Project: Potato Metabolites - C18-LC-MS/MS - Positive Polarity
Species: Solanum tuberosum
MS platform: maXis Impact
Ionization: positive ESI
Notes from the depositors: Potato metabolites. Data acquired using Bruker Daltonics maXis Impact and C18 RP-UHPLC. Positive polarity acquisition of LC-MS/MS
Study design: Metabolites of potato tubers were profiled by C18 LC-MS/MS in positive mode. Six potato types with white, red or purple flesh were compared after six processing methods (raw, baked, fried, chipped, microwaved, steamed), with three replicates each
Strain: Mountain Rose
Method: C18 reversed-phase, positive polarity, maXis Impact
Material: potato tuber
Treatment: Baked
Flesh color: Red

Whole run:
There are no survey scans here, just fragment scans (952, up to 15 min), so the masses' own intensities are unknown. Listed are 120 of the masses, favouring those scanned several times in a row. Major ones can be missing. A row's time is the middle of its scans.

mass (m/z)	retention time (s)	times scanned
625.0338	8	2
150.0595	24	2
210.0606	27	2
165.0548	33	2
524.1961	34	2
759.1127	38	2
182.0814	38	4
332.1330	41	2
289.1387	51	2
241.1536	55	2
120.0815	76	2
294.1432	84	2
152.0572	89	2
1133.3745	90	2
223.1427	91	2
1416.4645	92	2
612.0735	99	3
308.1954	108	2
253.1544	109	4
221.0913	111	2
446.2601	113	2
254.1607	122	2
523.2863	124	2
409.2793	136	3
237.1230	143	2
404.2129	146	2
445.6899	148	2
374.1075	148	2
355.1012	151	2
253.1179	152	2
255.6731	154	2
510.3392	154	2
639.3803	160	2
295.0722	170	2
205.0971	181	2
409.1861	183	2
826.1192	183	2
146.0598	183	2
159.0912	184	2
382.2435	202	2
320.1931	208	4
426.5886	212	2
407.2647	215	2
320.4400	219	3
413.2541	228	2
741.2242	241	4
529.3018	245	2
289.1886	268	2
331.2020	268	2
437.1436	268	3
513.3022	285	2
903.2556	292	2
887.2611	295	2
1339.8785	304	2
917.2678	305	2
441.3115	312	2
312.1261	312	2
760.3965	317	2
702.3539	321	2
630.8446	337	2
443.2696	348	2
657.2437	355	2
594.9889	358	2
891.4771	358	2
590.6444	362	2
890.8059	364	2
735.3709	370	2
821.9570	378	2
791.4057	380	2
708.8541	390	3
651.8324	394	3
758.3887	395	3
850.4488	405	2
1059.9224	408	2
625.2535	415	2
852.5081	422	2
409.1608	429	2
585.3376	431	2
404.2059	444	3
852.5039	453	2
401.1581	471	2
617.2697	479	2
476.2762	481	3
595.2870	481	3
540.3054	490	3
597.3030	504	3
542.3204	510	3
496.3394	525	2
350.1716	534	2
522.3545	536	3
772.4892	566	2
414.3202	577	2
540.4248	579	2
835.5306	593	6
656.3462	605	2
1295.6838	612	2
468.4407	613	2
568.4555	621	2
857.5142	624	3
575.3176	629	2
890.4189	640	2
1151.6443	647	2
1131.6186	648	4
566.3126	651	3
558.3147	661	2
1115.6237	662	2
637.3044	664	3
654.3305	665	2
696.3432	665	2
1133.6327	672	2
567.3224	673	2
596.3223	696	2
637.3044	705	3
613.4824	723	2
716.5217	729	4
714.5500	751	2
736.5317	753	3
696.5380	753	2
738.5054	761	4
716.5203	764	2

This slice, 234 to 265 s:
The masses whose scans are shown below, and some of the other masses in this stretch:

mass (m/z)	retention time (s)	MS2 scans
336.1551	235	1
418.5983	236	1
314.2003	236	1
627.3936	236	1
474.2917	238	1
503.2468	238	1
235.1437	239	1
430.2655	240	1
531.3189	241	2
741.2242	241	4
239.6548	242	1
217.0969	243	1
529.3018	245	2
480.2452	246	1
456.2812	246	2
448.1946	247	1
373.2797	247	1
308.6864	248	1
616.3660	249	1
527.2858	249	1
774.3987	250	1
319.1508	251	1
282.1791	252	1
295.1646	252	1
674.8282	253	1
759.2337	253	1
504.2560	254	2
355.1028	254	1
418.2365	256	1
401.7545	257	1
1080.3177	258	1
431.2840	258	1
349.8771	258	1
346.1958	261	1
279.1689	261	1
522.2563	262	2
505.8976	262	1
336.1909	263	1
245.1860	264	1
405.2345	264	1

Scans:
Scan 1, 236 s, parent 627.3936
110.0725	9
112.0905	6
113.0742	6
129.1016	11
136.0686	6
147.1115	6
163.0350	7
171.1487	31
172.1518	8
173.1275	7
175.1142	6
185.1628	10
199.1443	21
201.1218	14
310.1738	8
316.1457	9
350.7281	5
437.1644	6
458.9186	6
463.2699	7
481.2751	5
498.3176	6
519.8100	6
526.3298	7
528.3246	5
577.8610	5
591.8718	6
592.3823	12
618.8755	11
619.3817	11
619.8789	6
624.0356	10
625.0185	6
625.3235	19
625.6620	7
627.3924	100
By mass alone: 147.1115 C6H15N2O2+. No formula scored well. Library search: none.

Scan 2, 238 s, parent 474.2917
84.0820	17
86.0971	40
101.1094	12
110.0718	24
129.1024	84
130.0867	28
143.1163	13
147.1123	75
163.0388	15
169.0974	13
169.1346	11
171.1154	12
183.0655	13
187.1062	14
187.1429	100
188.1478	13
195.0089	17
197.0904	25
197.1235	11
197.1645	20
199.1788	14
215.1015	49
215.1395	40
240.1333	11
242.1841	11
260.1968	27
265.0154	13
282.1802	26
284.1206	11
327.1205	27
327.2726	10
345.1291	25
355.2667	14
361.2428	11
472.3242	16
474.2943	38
Ion C21H40N5O7+, likely [M+H]+ of C21H39N5O7; structure open. Estimated probability 0.91.
Peak assignments:
474.2943: C21H40N5O7+ precursor
361.2428: C16H33N4O5+
355.2667: C18H35N4O3+
327.2726: C17H35N4O2+
284.1206: C7H18N5O7+
260.1968: C12H26N3O3+
242.1841: C12H24N3O2+
240.1333: C11H18N3O3+
215.1395: C10H19N2O3+
215.1015: C9H15N2O4+
197.1645: C11H21N2O+
197.1235: C5H17N4O4+
171.1154: C13H15+
169.1346: C9H17N2O+
169.0974: C8H13N2O2+
163.0388: C9H7O3+
147.1123: C6H15N2O2+
130.0867: C6H12NO2+
110.0718: C5H8N3+
86.0971: C5H12N+
84.0820: C5H10N+
Possible structures for C21H39N5O7 [M+H]+ (probability):
CC(=O)NC(C)C(=O)NC(C(=O)NC(CC(C)C)C(=O)NC(CCCCN)C(=O)O)C(C)O (in silico), p=13%
none of these, p=87%

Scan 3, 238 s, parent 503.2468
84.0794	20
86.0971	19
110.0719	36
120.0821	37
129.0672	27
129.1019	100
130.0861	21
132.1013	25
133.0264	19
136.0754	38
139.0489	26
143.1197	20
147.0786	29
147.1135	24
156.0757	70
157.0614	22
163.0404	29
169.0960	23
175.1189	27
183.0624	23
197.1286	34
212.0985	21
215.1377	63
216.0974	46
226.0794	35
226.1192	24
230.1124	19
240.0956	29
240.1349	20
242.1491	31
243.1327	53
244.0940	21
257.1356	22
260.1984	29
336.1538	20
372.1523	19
Ion C20H35N6O9+, likely [M+H]+ of C20H34N6O9; structure open. This scan alone may not settle the call. Estimated probability 0.88.
Peak assignments:
244.0940: C9H14N3O5+
242.1491: C11H20N3O3+
240.1349: C11H18N3O3+
230.1124: C9H16N3O4+
226.1192: C10H16N3O3+
216.0974: C8H14N3O4+
197.1286: C10H17N2O2+
175.1189: C6H15N4O2+
163.0404: C9H7O3+
157.0614: C6H9N2O3+
156.0757: C6H10N3O2+
147.1135: C6H15N2O2+
136.0754: C8H10NO+
132.1013: C6H14NO2+
130.0861: C6H12NO2+
129.0672: C5H9N2O2+
120.0821: C8H10N+
110.0719: C5H8N3+
86.0971: C5H12N+
84.0794: C5H10N+

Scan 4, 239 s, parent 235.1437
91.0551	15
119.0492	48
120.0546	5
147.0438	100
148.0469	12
Level 3: C13H18N2O2 | [M+H]+ | Coumaroyl putrescin or isomer | NCCCCNC(=O)C=Cc1ccc(O)cc1.
Peak assignments:
147.0438: C9H7O2+ loss of C4H12N2
119.0492: C8H7O+
91.0551: C7H7+

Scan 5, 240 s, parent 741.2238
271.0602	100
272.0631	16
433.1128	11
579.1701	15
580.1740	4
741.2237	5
The ion is C33H41O19+. Estimated probability 1.00. Class: Flavonoids.
Peak assignments:
741.2237: C33H41O19+ precursor
579.1701: C27H31O14+
433.1128: C21H21O10+
271.0602: C15H11O5+
Possible structures (probability):
Pelargonidin 3-robinobioside-5-glucoside, CC1OC(OCC2OC(Oc3cc4c(OC5OC(CO)C(O)C(O)C5O)cc(O)cc4[o+]c3-c3ccc(O)cc3)C(O)C(O)C2O)C(O)C(O)C1O as [M]+, p=15%
CC1OC(OC2C(Oc3cc(O)c4c(=O)cc(-c5ccc(OC6OC(CO)C(O)C(O)C6O)cc5)oc4c3)OC(CO)C(O)C2O)C(O)C(O)C1O as [M+H]+, p=6%
CC1OC(OCC2OC(Oc3cc4c(O)cc(OC5OC(CO)C(O)C(O)C5O)cc4[o+]c3-c3ccc(O)cc3)C(O)C(O)C2O)C(O)C(O)C1O as [M]+, p=3%
none of these, p=76%

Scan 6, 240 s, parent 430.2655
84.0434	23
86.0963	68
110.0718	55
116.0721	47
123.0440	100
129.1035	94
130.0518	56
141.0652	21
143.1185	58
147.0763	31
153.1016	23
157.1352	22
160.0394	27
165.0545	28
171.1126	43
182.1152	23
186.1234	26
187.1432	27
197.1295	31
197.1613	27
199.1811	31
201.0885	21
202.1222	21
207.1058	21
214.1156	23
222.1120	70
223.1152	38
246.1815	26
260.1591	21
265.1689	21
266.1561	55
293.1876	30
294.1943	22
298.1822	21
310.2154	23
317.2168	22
Ion C19H36N5O6+, likely [M+H]+ of C19H35N5O6; structure open. This scan alone may not settle the call. Estimated probability 0.73.
Peak assignments:
317.2168: C14H29N4O4+
310.2154: C16H28N3O3+
293.1876: C16H25N2O3+
265.1689: C18H21N2+
260.1591: C11H22N3O4+
246.1815: C11H24N3O3+
222.1120: C12H16NO3+
202.1222: C13H16NO+
201.0885: C8H13N2O4+
199.1811: C11H23N2O+
197.1295: C10H17N2O2+
187.1432: C9H19N2O2+
186.1234: C8H16N3O2+
182.1152: C5H16N3O4+
171.1126: C8H15N2O2+
165.0545: C9H9O3+
160.0394: C9H6NO2+
157.1352: C8H17N2O+
153.1016: C8H13N2O+
147.0763: C5H11N2O3+
143.1185: C7H15N2O+
141.0652: C6H9N2O2+
123.0440: C7H7O2+
116.0721: C5H10NO2+
110.0718: C5H8N3+
86.0963: C5H12N+
84.0434: C4H6NO+

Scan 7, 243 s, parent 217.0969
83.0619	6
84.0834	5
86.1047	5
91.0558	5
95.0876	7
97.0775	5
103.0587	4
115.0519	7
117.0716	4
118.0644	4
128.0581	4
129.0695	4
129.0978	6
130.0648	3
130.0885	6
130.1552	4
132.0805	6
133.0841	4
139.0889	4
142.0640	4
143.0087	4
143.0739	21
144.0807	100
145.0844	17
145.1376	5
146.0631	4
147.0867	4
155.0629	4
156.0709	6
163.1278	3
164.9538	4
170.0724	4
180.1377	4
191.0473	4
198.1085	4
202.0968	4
Ion C12H13N2O2+, likely [M+H]+ of C12H12N2O2; structure open. Estimated probability 0.83.
Peak assignments:
144.0807: C10H10N+ loss of C2H3NO2
132.0805: C9H10N+ loss of C3H3NO2
117.0716: C9H9+
115.0519: C4H7N2O2+
97.0775: C5H9N2+
91.0558: C7H7+
83.0619: C4H7N2+

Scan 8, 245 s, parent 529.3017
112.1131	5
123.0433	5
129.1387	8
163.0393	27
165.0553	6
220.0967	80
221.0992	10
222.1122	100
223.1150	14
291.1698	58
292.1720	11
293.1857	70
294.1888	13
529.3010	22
Ion C28H41N4O6+, likely [M+H]+ of C28H40N4O6; structure open. Estimated probability 1.00. Class: Phenols.
Peak assignments:
529.3010: C28H41N4O6+ precursor
293.1857: C16H25N2O3+
291.1698: C16H23N2O3+
222.1122: C12H16NO3+
220.0967: C12H14NO3+
165.0553: C9H9O3+
163.0393: C9H7O3+
129.1387: C7H17N2+
123.0433: C7H7O2+
112.1131: C7H14N+

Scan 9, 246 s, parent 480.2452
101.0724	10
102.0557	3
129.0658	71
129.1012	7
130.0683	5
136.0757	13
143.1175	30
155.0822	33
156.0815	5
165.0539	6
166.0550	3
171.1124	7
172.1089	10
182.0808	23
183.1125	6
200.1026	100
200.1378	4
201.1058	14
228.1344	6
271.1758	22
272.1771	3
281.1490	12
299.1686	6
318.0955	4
Ion C22H34N5O7+, likely [M+H]+ of C22H33N5O7; structure open. Estimated probability 0.97.
Peak assignments:
281.1490: C14H21N2O4+
271.1758: C12H23N4O3+
228.1344: C10H18N3O3+
200.1026: C8H14N3O3+
183.1125: C9H15N2O2+
182.0808: C9H12NO3+
172.1089: C7H14N3O2+
171.1124: C8H15N2O2+
165.0539: C9H9O3+
156.0815: C11H10N+
155.0822: C7H11N2O2+
143.1175: C7H15N2O+
136.0757: C8H10NO+
129.0658: C5H9N2O2+
101.0724: C4H9N2O+
Possible structures for C22H33N5O7 [M+H]+ (probability):
CC(N)C(=O)NCC(=O)NC(C)C(=O)NC(C(=O)NC(Cc1ccc(O)cc1)C(=O)O)C(C)C (in silico), p=13%
CC(NC(=O)C(N)CCC(N)=O)C(=O)NC(C(=O)NC(Cc1ccc(O)cc1)C(=O)O)C(C)C (in silico), p=4%
none of these, p=83%

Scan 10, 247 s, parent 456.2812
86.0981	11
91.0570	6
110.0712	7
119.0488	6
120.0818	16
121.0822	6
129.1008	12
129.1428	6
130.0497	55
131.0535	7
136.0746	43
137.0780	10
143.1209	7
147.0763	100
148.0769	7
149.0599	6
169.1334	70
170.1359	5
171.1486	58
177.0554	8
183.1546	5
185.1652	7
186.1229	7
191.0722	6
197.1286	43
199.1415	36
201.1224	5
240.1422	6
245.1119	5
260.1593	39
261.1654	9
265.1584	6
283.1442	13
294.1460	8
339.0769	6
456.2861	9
Ion C21H38N5O6+, likely [M+H]+ of C21H37N5O6; structure open. Estimated probability 0.96.
Peak assignments:
456.2861: C21H38N5O6+ precursor
260.1593: C11H22N3O4+
245.1119: C10H17N2O5+
201.1224: C9H17N2O3+
197.1286: C10H17N2O2+
191.0722: C11H11O3+
186.1229: C8H16N3O2+
185.1652: C10H21N2O+
177.0554: C10H9O3+
171.1486: C9H19N2O+
169.1334: C9H17N2O+
149.0599: C9H9O2+
147.0763: C5H11N2O3+
130.0497: C5H8NO3+
120.0818: C8H10N+
119.0488: C8H7O+
110.0712: C5H8N3+
86.0981: C5H12N+
Possible structures for C21H37N5O6 [M+H]+ (probability):
CC(C)CC(NC(=O)C(NC(=O)C1CCCN1)C(C)C)C(=O)NC(CCC(N)=O)C(=O)O (in silico), p=6%
CCC(C)C(NC(=O)C(NC(=O)C1CCCN1)C(C)C)C(=O)NC(CCC(N)=O)C(=O)O (in silico), p=4%
none of these, p=90%

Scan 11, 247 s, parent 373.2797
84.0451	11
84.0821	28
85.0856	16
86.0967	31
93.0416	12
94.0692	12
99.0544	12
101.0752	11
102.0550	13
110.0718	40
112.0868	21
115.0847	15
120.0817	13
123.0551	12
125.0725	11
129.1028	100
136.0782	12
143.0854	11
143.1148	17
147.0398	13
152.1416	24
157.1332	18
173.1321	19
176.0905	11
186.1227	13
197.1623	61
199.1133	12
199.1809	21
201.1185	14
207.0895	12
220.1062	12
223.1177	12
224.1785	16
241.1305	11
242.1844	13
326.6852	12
[M+H]+ of C18H36N4O4; a weak lead is Leu-Lys-Leu, CC(C)CC(N)C(=O)NC(CCCCN)C(=O)NC(CC(C)C)C(=O)O or something close to it. This scan alone may not settle the call. Estimated probability 0.51.
Peak assignments:
242.1844: C12H24N3O2+
199.1809: C11H23N2O+
199.1133: C14H15O+
186.1227: C8H16N3O2+
173.1321: C13H17+
157.1332: C8H17N2O+
147.0398: C4H7N2O4+
143.0854: C11H11+
125.0725: C6H9N2O+
123.0551: C6H7N2O+
120.0817: C8H10N+
112.0868: C5H10N3+
110.0718: C5H8N3+
102.0550: C4H8NO2+
99.0544: C4H7N2O+
86.0967: C5H12N+
84.0821: C5H10N+
84.0451: C4H6NO+

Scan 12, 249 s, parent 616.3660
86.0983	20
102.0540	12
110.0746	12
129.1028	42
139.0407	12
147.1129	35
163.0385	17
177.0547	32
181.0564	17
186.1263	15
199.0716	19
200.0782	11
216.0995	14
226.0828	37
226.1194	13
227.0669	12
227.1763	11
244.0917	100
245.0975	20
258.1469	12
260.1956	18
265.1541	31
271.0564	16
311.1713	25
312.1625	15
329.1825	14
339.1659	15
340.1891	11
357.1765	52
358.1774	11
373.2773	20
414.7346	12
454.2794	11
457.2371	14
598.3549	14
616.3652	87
Losses from the precursor: H2O to 598.3549. By mass alone: 102.0540 C4H8NO2+. No formula scored well. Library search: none.

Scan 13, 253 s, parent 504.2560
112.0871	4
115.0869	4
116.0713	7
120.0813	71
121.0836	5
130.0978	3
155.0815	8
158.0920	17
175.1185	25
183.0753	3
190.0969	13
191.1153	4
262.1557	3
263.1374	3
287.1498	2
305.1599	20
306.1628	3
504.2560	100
Ion C23H34N7O6+, likely [M+H]+ of C23H33N7O6; structure open. Estimated probability 0.94.
Peak assignments:
504.2560: C23H34N7O6+ precursor
190.0969: C10H12N3O+
175.1185: C6H15N4O2+
158.0920: C6H12N3O2+
155.0815: C7H11N2O2+
120.0813: C8H10N+
116.0713: C5H10NO2+
115.0869: C5H11N2O+
112.0871: C5H10N3+
Possible structures for C23H33N7O6 [M+H]+ (probability):
CC(NC(=O)C1CCC(=O)N1)C(=O)NC(Cc1ccccc1)C(=O)NC(CCCNC(=N)N)C(=O)O (in silico), p=22%
none of these, p=78%

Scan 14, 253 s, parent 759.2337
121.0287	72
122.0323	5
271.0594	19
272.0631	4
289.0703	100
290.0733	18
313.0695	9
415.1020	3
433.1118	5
Ion C33H43O20+, likely [M+H]+ of C33H42O20; structure open. Estimated probability 0.99. Class: Flavonoids.
Peak assignments:
433.1118: C21H21O10+
313.0695: C17H13O6+
289.0703: C15H13O6+
271.0594: C15H11O5+
121.0287: C7H5O2+

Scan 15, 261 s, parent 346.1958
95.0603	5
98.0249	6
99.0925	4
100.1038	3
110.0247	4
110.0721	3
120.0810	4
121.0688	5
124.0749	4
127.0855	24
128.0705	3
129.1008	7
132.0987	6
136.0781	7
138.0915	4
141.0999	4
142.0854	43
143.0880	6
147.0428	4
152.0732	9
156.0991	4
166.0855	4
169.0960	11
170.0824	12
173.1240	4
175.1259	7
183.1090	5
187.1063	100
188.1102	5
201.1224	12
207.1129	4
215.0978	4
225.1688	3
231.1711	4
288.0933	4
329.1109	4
Ion C15H28N3O6+, likely [M+H]+ of C15H27N3O6; structure open. Estimated probability 0.92.
Peak assignments:
201.1224: C9H17N2O3+
187.1063: C8H15N2O3+
170.0824: C8H12NO3+
169.0960: C8H13N2O2+
166.0855: C9H12NO2+
142.0854: C7H12NO2+
127.0855: C6H11N2O+
98.0249: C4H4NO2+
95.0603: C5H7N2+

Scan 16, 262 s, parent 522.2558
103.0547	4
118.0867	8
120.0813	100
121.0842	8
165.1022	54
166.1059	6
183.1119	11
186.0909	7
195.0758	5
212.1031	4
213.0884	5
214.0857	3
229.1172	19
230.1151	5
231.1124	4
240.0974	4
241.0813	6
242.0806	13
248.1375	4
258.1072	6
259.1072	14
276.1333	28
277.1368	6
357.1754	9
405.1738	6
Ion C24H36N5O8+, likely [M+H]+ of C24H35N5O8; structure open. Estimated probability 1.00.
Peak assignments:
405.1738: C19H25N4O6+
357.1754: C15H25N4O6+
259.1072: C14H15N2O3+
242.0806: C14H12NO3+
241.0813: C10H13N2O5+
229.1172: C10H17N2O4+
213.0884: C9H13N2O4+
195.0758: C9H11N2O3+
186.0909: C12H12NO+
183.1119: C9H15N2O2+
165.1022: C9H13N2O+
120.0813: C8H10N+
118.0867: C5H12NO2+
Possible structures for C24H35N5O8 [M+H]+ (probability):
CC(C)C(NC(=O)C(CCC(=O)O)NC(=O)C(CCC(N)=O)NC(=O)C(N)Cc1ccccc1)C(=O)O (in silico), p=21%
none of these, p=79%

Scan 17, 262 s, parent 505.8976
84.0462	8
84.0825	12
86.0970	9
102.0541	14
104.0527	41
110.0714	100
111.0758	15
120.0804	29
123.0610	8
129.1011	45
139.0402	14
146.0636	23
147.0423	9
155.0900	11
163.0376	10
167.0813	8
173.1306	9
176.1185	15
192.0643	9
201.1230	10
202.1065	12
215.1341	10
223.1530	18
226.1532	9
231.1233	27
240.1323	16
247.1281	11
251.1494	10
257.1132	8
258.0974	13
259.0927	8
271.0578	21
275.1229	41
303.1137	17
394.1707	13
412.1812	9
By mass alone: 102.0541 C4H8NO2+, 86.0970 C5H12N+, 84.0825 C5H10N+, 84.0462 C4H6NO+. No formula scored well. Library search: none.

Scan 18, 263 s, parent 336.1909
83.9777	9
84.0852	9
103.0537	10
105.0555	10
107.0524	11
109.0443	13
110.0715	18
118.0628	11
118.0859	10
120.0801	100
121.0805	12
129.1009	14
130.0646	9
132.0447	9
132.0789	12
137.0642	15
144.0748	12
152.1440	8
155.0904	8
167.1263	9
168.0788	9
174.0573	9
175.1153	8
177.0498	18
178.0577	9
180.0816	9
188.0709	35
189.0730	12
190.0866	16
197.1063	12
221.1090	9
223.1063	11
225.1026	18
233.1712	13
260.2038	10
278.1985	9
Ion C17H26N3O4+, likely [M+H]+ of C17H25N3O4; structure open. This scan alone may not settle the call. Estimated probability 0.89.
Peak assignments:
225.1026: C14H13N2O+
223.1063: C11H15N2O3+
221.1090: C15H13N2+
190.0866: C11H12NO2+
188.0709: C11H10NO2+
180.0816: C13H10N+
152.1440: C10H18N+
132.0447: C8H6NO+
130.0646: C9H8N+
120.0801: C8H10N+
118.0859: C5H12NO2+
110.0715: C5H8N3+
105.0555: C4H9O3+
103.0537: C8H7+

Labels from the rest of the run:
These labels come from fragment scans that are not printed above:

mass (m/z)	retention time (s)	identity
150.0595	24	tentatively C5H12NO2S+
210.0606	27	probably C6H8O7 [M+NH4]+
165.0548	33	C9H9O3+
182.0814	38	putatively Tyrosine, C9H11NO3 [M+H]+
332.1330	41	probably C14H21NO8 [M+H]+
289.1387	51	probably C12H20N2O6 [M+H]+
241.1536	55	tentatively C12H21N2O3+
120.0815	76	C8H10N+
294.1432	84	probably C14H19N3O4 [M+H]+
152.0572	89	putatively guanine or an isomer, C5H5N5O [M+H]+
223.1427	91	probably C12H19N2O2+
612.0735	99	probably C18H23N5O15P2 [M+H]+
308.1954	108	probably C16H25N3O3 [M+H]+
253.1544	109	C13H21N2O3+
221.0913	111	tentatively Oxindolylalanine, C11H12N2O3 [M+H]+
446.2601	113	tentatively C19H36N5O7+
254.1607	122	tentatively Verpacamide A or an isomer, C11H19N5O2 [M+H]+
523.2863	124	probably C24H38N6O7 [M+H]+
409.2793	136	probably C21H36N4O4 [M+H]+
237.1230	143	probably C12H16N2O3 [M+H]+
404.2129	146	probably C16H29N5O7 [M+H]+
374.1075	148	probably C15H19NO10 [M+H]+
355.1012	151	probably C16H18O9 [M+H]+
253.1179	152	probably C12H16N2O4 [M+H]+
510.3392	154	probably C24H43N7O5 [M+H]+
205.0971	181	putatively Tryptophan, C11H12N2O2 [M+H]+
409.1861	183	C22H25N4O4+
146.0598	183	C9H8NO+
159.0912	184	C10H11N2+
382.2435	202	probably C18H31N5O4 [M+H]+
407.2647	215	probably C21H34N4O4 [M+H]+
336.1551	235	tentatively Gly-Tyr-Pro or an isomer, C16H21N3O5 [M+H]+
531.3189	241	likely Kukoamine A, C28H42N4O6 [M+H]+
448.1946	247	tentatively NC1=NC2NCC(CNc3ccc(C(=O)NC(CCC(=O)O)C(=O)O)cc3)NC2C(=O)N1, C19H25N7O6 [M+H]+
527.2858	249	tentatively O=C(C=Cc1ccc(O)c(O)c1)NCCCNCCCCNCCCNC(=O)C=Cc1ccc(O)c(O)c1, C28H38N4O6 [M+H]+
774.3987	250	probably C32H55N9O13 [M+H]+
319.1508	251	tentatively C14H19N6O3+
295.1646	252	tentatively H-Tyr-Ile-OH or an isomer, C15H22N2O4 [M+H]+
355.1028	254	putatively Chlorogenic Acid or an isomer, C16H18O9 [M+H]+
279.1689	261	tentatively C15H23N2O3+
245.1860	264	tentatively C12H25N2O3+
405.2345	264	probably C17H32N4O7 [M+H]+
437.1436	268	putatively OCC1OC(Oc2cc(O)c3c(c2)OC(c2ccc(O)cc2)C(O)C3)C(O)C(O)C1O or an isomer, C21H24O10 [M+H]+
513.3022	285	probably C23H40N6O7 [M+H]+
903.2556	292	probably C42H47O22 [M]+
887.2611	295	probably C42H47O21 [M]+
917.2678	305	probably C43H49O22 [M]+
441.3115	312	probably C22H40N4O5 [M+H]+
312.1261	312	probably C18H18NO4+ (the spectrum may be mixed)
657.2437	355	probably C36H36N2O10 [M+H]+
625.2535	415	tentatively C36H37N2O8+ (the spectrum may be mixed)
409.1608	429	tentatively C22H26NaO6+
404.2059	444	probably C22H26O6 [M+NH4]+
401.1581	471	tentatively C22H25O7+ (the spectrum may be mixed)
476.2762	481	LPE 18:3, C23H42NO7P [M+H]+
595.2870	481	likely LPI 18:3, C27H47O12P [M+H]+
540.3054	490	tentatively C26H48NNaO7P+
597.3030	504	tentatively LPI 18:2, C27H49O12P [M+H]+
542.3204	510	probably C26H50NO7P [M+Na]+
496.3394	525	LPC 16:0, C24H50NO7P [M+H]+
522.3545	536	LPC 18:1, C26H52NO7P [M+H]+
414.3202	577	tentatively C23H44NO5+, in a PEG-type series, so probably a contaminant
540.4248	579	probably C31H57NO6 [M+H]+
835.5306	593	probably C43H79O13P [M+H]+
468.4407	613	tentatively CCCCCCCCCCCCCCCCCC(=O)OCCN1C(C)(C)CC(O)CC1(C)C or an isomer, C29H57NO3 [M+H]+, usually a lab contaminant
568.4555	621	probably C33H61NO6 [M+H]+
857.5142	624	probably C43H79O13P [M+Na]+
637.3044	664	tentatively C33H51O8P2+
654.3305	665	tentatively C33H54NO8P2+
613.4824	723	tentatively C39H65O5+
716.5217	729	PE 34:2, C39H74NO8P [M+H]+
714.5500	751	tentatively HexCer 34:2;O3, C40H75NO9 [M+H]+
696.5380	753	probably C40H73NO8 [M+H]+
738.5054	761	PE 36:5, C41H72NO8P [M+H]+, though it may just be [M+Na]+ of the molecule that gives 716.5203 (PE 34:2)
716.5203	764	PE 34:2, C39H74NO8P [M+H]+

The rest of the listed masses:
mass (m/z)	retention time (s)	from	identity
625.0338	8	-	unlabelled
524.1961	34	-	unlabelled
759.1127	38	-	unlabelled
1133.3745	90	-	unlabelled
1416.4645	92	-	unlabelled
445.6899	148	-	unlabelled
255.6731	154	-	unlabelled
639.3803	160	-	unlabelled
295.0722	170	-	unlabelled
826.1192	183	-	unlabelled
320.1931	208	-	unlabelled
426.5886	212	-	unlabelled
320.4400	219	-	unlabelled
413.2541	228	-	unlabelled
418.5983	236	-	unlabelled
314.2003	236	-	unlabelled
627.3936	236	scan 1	unlabelled
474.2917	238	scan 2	probably C21H39N5O7 [M+H]+
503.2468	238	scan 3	probably C20H34N6O9 [M+H]+
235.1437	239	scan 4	tentatively Coumaroyl putrescin or an isomer, C13H18N2O2 [M+H]+
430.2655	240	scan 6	probably C19H35N5O6 [M+H]+
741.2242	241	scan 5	C33H41O19+
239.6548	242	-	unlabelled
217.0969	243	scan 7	probably C12H12N2O2 [M+H]+
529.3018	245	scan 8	probably C28H40N4O6 [M+H]+
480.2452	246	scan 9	probably C22H33N5O7 [M+H]+
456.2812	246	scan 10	probably C21H37N5O6 [M+H]+
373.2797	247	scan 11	tentatively Leu-Lys-Leu or an isomer, C18H36N4O4 [M+H]+
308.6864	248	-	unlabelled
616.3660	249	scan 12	unlabelled
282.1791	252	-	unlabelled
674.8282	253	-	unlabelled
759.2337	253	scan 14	probably C33H42O20 [M+H]+
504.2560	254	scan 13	probably C23H33N7O6 [M+H]+
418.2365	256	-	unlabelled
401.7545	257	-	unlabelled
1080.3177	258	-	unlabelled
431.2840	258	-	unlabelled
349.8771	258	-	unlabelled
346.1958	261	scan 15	probably C15H27N3O6 [M+H]+
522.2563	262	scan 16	probably C24H35N5O8 [M+H]+
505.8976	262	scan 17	unlabelled
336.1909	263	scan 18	probably C17H25N3O4 [M+H]+
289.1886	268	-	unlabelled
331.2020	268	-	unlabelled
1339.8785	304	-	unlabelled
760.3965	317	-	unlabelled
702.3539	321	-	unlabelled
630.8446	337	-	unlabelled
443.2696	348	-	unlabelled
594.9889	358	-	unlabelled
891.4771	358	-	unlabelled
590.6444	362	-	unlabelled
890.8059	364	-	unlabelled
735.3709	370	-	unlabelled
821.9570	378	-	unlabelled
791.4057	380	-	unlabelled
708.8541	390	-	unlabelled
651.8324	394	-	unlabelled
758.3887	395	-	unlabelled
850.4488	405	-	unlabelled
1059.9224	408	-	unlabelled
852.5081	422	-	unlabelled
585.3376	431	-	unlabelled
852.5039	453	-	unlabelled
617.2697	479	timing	probably [M+Na]+ of the molecule that gives 595.2870 (likely LPI 18:3)
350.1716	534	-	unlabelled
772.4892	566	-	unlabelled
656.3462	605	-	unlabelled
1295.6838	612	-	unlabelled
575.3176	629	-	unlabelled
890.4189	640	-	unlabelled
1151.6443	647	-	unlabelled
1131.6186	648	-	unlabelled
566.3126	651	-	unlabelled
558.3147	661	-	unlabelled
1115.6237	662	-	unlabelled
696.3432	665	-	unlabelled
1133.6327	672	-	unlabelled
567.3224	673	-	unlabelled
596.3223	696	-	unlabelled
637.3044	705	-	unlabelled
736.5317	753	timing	probably [M+Na]+ of the molecule that gives 714.5500 (tentatively HexCer 34:2;O3)

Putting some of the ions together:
- At 481 s, 2 masses probably come from one molecule, likely LPI 18:3 (C27H47O12P): 595.2870 [M+H]+ and 617.2697 [M+Na]+.
- At 751 s, 2 masses probably come from one molecule, tentatively HexCer 34:2;O3 (C40H75NO9): 714.5500 [M+H]+ and 736.5317 [M+Na]+.